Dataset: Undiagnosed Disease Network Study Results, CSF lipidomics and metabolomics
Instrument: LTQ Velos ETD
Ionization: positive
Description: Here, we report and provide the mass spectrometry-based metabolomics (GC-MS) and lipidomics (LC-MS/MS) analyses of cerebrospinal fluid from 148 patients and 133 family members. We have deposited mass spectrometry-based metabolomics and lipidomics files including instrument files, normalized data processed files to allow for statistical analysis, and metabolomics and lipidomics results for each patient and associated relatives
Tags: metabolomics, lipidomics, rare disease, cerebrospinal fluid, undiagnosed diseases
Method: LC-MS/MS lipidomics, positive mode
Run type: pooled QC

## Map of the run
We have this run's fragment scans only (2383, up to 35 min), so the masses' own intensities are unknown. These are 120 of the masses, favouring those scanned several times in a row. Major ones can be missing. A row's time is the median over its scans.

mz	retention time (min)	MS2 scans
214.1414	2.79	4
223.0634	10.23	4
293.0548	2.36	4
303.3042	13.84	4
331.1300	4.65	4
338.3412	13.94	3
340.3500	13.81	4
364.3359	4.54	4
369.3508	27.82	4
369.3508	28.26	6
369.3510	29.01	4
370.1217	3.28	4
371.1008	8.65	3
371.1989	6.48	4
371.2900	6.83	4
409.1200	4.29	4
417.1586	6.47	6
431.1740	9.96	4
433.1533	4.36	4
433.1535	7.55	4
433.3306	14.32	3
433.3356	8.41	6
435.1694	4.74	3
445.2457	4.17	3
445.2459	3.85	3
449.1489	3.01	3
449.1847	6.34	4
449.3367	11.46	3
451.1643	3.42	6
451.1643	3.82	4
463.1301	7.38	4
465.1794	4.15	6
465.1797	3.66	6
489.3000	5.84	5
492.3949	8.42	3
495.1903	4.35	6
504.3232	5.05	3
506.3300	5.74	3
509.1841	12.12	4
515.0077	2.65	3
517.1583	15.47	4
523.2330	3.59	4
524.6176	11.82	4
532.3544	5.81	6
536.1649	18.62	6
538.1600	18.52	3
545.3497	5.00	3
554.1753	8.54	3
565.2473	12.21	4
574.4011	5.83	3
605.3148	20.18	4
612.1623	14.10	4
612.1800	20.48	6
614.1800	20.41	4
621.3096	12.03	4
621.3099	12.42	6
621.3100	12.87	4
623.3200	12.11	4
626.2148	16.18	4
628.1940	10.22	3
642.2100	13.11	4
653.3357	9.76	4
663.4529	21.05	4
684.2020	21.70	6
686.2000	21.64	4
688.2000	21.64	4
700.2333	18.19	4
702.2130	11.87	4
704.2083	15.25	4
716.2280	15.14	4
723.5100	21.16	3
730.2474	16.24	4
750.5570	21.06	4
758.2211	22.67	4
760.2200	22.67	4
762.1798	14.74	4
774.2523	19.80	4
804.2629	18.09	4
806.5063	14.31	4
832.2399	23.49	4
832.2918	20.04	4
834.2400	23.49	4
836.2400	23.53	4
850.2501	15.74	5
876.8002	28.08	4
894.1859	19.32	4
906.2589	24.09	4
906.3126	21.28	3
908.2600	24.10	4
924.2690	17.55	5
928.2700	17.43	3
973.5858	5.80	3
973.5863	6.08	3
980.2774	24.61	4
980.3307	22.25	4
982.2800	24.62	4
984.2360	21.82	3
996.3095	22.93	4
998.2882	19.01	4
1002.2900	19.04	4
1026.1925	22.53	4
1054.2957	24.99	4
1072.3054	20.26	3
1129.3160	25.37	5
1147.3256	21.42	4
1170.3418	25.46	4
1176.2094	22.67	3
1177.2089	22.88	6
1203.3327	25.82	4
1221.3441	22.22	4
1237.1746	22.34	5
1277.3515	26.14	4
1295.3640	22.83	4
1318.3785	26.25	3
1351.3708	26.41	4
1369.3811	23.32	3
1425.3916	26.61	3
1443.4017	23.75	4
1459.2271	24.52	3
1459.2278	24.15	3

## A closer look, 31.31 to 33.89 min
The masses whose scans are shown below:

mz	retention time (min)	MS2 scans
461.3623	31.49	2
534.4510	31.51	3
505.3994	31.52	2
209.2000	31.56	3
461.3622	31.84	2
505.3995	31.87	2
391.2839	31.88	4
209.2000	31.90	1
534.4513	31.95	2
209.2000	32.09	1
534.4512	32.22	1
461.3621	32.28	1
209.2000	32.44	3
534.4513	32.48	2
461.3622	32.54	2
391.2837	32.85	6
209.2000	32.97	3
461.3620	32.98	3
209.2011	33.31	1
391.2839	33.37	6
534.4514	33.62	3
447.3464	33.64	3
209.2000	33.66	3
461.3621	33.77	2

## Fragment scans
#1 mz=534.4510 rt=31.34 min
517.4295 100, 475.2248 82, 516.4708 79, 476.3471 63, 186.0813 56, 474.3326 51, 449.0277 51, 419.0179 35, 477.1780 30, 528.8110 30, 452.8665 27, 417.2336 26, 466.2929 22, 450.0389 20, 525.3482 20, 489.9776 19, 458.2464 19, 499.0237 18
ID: Tentative composition C33H60NO4+.

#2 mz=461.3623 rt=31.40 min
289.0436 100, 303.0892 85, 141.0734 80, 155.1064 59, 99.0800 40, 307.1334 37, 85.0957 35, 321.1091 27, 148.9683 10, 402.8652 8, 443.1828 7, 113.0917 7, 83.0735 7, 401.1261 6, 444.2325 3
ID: Tentative composition C29H49O4+. Another ion of the same compound would help confirm this. Some main peaks are unassigned, so the spectrum may be mixed.

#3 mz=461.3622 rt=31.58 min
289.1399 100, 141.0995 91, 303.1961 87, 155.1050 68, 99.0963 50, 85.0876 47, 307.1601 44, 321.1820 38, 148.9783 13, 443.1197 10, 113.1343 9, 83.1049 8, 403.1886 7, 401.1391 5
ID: Tentative composition C29H49O4+. Another ion of the same compound would help confirm this. Some main peaks are unassigned, so the spectrum may be mixed.

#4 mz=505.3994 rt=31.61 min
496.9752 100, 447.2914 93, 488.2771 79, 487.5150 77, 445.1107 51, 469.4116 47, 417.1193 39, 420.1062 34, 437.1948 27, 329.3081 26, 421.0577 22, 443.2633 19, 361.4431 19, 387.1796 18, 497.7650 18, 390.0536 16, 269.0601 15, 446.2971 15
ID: Tentative composition C30H53N2O4+. This scan alone may not settle the call. Some main peaks are unassigned, so the spectrum may be mixed.

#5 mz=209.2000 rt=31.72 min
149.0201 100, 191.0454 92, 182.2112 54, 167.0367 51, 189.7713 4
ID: Tentative composition C13H25N2+. This scan alone may not settle the call. Some main peaks are unassigned, so the spectrum may be mixed.

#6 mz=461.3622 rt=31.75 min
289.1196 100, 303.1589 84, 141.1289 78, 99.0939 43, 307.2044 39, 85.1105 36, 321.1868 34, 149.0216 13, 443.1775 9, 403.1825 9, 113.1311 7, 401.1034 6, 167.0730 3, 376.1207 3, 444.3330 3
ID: Tentative composition C29H49O4+. Another ion of the same compound would help confirm this. Some main peaks are unassigned, so the spectrum may be mixed.

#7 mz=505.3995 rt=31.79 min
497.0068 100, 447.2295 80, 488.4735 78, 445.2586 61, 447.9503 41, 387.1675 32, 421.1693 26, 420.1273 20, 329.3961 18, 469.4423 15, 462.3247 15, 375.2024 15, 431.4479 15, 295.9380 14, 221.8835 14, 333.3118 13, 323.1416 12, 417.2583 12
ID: Tentative composition C30H53N2O4+. This scan alone may not settle the call. Some main peaks are unassigned, so the spectrum may be mixed.

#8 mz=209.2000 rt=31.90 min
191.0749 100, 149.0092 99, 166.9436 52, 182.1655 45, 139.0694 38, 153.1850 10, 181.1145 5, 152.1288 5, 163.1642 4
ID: Tentative composition C13H25N2+. This scan alone may not settle the call. Some main peaks are unassigned, so the spectrum may be mixed.

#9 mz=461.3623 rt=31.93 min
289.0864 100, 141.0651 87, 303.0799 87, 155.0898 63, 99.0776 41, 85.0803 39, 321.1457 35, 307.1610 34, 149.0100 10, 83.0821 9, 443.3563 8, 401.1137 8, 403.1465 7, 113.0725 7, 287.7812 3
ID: Tentative composition C29H49O4+. Another ion of the same compound would help confirm this. Some main peaks are unassigned, so the spectrum may be mixed.

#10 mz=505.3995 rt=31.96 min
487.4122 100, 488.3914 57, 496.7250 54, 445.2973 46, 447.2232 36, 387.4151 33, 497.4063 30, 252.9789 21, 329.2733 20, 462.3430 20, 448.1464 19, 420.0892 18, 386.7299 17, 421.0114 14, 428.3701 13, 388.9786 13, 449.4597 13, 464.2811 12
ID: Tentative composition C30H53N2O4+. This scan alone may not settle the call. Some main peaks are unassigned, so the spectrum may be mixed.

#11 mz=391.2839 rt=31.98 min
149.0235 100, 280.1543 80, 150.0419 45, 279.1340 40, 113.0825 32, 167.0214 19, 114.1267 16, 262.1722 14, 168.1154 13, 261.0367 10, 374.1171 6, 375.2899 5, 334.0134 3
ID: Likely formula C24H38O4 ([M+H]+, ion C24H39O4+). Some main peaks are unassigned, so the spectrum may be mixed.

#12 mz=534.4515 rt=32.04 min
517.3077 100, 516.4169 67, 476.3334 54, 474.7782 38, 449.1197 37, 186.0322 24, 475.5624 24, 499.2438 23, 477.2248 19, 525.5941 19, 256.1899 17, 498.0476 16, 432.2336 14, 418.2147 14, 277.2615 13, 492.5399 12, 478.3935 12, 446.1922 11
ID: Tentative composition C33H60NO4+. This scan alone may not settle the call.

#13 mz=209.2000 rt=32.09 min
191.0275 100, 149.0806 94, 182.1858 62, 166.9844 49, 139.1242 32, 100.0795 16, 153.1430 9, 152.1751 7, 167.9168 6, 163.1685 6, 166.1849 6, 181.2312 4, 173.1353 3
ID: Tentative composition C13H25N2+. This scan alone may not settle the call. Some main peaks are unassigned, so the spectrum may be mixed.

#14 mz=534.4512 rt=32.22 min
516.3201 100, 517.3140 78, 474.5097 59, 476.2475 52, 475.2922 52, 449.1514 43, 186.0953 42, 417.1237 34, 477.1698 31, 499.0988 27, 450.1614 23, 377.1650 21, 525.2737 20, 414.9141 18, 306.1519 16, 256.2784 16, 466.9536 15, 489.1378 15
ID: Tentative composition C33H60NO4+. This scan alone may not settle the call. Some main peaks are unassigned, so the spectrum may be mixed.

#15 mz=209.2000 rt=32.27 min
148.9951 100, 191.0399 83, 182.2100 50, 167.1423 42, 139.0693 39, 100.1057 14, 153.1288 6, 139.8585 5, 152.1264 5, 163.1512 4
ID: Tentative composition C13H25N2+. This scan alone may not settle the call. Some main peaks are unassigned, so the spectrum may be mixed.

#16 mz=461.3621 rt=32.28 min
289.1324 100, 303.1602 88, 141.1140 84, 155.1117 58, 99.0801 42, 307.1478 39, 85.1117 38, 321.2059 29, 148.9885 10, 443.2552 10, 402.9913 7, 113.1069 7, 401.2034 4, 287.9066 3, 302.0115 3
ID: Tentative composition C29H49O4+. Another ion of the same compound would help confirm this. Some main peaks are unassigned, so the spectrum may be mixed.

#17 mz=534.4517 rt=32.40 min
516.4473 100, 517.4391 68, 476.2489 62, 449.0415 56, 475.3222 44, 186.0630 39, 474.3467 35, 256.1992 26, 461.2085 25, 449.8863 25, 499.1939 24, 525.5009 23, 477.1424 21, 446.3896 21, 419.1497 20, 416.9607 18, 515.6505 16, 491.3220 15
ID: Tentative composition C33H60NO4+.

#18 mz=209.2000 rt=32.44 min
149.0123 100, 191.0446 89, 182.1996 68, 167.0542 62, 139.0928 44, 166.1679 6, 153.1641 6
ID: Tentative composition C13H25N2+. This scan alone may not settle the call. Some main peaks are unassigned, so the spectrum may be mixed.

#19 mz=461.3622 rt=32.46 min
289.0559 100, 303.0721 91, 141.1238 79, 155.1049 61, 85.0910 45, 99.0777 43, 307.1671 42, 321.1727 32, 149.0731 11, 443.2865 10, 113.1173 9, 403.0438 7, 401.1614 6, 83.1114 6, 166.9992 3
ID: Tentative composition C29H49O4+. This scan alone may not settle the call. Some main peaks are unassigned, so the spectrum may be mixed.

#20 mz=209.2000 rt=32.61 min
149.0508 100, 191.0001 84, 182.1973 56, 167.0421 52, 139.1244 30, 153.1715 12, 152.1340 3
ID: Reads as siloxane background ion. This scan alone may not settle the call. (p = 0.91)

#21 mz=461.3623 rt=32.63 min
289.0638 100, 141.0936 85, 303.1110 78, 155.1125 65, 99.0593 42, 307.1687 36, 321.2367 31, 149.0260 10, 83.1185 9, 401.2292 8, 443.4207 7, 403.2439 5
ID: Tentative composition C29H49O4+. This scan alone may not settle the call. Some main peaks are unassigned, so the spectrum may be mixed.

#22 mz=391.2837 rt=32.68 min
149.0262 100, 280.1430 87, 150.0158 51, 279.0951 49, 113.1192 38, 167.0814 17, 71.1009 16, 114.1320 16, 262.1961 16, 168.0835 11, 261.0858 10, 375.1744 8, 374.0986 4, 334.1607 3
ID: Tentative composition C24H39O4+. Some main peaks are unassigned, so the spectrum may be mixed.

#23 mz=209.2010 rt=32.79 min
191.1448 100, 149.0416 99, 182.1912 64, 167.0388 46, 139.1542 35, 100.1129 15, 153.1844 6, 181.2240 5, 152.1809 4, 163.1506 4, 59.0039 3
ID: Losses from the precursor: HCN to 182.1912. Low-mass fragments fit 100.1129 C6H14N+. No formula scored well. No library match.

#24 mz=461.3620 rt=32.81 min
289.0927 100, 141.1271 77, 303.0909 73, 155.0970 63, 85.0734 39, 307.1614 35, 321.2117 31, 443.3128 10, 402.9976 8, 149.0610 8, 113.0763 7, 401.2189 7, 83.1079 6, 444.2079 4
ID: Tentative composition C29H49O4+. This scan alone may not settle the call. Some main peaks are unassigned, so the spectrum may be mixed.

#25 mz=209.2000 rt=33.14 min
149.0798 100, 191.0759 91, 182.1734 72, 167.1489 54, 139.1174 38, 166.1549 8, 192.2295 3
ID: Tentative composition C13H25N2+. This scan alone may not settle the call. Some main peaks are unassigned, so the spectrum may be mixed.

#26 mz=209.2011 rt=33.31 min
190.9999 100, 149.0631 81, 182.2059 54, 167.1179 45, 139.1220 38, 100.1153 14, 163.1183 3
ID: Tentative composition C13H25N2+. This scan alone may not settle the call. Some main peaks are unassigned, so the spectrum may be mixed.

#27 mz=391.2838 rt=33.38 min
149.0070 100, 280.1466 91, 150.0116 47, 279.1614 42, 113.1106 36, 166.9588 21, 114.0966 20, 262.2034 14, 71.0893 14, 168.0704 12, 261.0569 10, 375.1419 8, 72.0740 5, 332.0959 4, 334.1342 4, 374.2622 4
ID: Tentative composition C24H39O4+. This scan alone may not settle the call. Some main peaks are unassigned, so the spectrum may be mixed.

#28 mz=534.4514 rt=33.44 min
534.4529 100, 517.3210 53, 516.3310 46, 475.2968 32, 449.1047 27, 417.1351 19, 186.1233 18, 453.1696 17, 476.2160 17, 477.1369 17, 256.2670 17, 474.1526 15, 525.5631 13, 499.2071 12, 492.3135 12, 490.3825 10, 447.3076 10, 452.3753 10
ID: Tentative composition C33H60NO4+. This scan alone may not settle the call. Some main peaks are unassigned, so the spectrum may be mixed.

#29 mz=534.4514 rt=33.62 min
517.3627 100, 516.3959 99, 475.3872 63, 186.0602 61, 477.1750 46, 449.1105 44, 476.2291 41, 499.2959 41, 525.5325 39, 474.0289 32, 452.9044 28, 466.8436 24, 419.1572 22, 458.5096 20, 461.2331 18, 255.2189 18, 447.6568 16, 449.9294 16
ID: Tentative composition C33H60NO4+. This scan alone may not settle the call. Some main peaks are unassigned, so the spectrum may be mixed.

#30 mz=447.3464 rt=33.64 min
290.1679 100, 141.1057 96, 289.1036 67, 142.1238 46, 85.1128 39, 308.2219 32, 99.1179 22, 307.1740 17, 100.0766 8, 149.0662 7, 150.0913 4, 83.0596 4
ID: Tentative composition C28H47O4+. This scan alone may not settle the call. Some main peaks are unassigned, so the spectrum may be mixed.

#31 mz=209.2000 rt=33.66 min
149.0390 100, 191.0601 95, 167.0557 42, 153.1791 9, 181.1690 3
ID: Reads as siloxane background ion. This scan alone may not settle the call. (p = 0.87)

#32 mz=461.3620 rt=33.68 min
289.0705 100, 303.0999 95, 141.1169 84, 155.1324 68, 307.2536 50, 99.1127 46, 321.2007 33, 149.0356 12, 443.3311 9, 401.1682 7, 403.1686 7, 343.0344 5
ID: Tentative composition C29H49O4+. Another ion of the same compound would help confirm this. Some main peaks are unassigned, so the spectrum may be mixed.

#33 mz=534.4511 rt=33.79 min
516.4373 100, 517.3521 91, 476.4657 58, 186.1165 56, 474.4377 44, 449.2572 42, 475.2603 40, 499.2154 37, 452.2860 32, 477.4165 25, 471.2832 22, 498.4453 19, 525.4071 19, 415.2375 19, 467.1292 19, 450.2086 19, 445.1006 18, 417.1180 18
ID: Tentative composition C33H60NO4+. This scan alone may not settle the call.

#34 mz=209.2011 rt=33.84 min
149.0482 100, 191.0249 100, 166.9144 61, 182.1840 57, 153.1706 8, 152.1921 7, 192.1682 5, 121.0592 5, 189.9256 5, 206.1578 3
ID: Reads as siloxane background ion. This scan alone may not settle the call. (p = 0.93)

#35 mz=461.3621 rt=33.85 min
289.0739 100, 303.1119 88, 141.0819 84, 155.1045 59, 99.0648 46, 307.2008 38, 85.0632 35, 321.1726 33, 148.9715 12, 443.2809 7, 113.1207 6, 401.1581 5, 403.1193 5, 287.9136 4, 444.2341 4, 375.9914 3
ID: Tentative composition C29H49O4+. Another ion of the same compound would help confirm this. Some main peaks are unassigned, so the spectrum may be mixed.

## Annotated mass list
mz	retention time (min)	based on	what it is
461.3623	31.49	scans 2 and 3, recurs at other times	tentatively C29H49O4+ (the spectrum may be mixed) (perhaps background, or a peak's tail)
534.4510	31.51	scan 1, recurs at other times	tentatively C33H60NO4+ (perhaps background, or a peak's tail)
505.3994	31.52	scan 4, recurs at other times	tentatively C30H53N2O4+ (the spectrum may be mixed) (perhaps background, or a peak's tail)
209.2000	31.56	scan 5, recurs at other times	tentatively C13H25N2+ (the spectrum may be mixed) (perhaps background, or a peak's tail)
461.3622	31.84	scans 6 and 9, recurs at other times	tentatively C29H49O4+ (the spectrum may be mixed) (perhaps background, or a peak's tail)
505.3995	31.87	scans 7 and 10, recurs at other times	tentatively C30H53N2O4+ (the spectrum may be mixed) (perhaps background, or a peak's tail)
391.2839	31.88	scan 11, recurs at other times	probably C24H38O4 [M+H]+ (the spectrum may be mixed) (perhaps background, or a peak's tail)
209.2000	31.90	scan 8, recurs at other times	tentatively C13H25N2+ (the spectrum may be mixed) (perhaps background, or a peak's tail)
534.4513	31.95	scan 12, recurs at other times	tentatively C33H60NO4+ (perhaps background, or a peak's tail)
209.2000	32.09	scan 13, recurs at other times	tentatively C13H25N2+ (the spectrum may be mixed) (perhaps background, or a peak's tail)
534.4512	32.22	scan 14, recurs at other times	tentatively C33H60NO4+ (the spectrum may be mixed) (perhaps background, or a peak's tail)
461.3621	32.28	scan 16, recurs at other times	tentatively C29H49O4+ (the spectrum may be mixed) (perhaps background, or a peak's tail)
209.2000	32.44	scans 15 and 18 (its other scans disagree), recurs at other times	tentatively C13H25N2+ (the spectrum may be mixed) (perhaps background, or a peak's tail)
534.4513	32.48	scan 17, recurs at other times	tentatively C33H60NO4+ (perhaps background, or a peak's tail)
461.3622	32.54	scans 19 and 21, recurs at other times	tentatively C29H49O4+ (the spectrum may be mixed) (perhaps background, or a peak's tail)
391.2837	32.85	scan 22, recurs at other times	tentatively C24H39O4+ (the spectrum may be mixed) (perhaps background, or a peak's tail)
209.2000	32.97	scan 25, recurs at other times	tentatively C13H25N2+ (the spectrum may be mixed) (perhaps background, or a peak's tail)
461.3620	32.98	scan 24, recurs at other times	tentatively C29H49O4+ (the spectrum may be mixed) (perhaps background, or a peak's tail)
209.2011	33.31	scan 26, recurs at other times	tentatively C13H25N2+ (the spectrum may be mixed) (perhaps background, or a peak's tail)
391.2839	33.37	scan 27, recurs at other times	tentatively C24H39O4+ (the spectrum may be mixed) (perhaps background, or a peak's tail)
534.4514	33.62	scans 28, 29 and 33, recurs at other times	tentatively C33H60NO4+ (the spectrum may be mixed) (perhaps background, or a peak's tail)
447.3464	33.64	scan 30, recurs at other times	tentatively C28H47O4+ (the spectrum may be mixed) (perhaps background, or a peak's tail)
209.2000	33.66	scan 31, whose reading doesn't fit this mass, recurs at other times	not assigned (perhaps background, or a peak's tail)
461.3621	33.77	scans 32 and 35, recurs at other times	tentatively C29H49O4+ (the spectrum may be mixed) (perhaps background, or a peak's tail)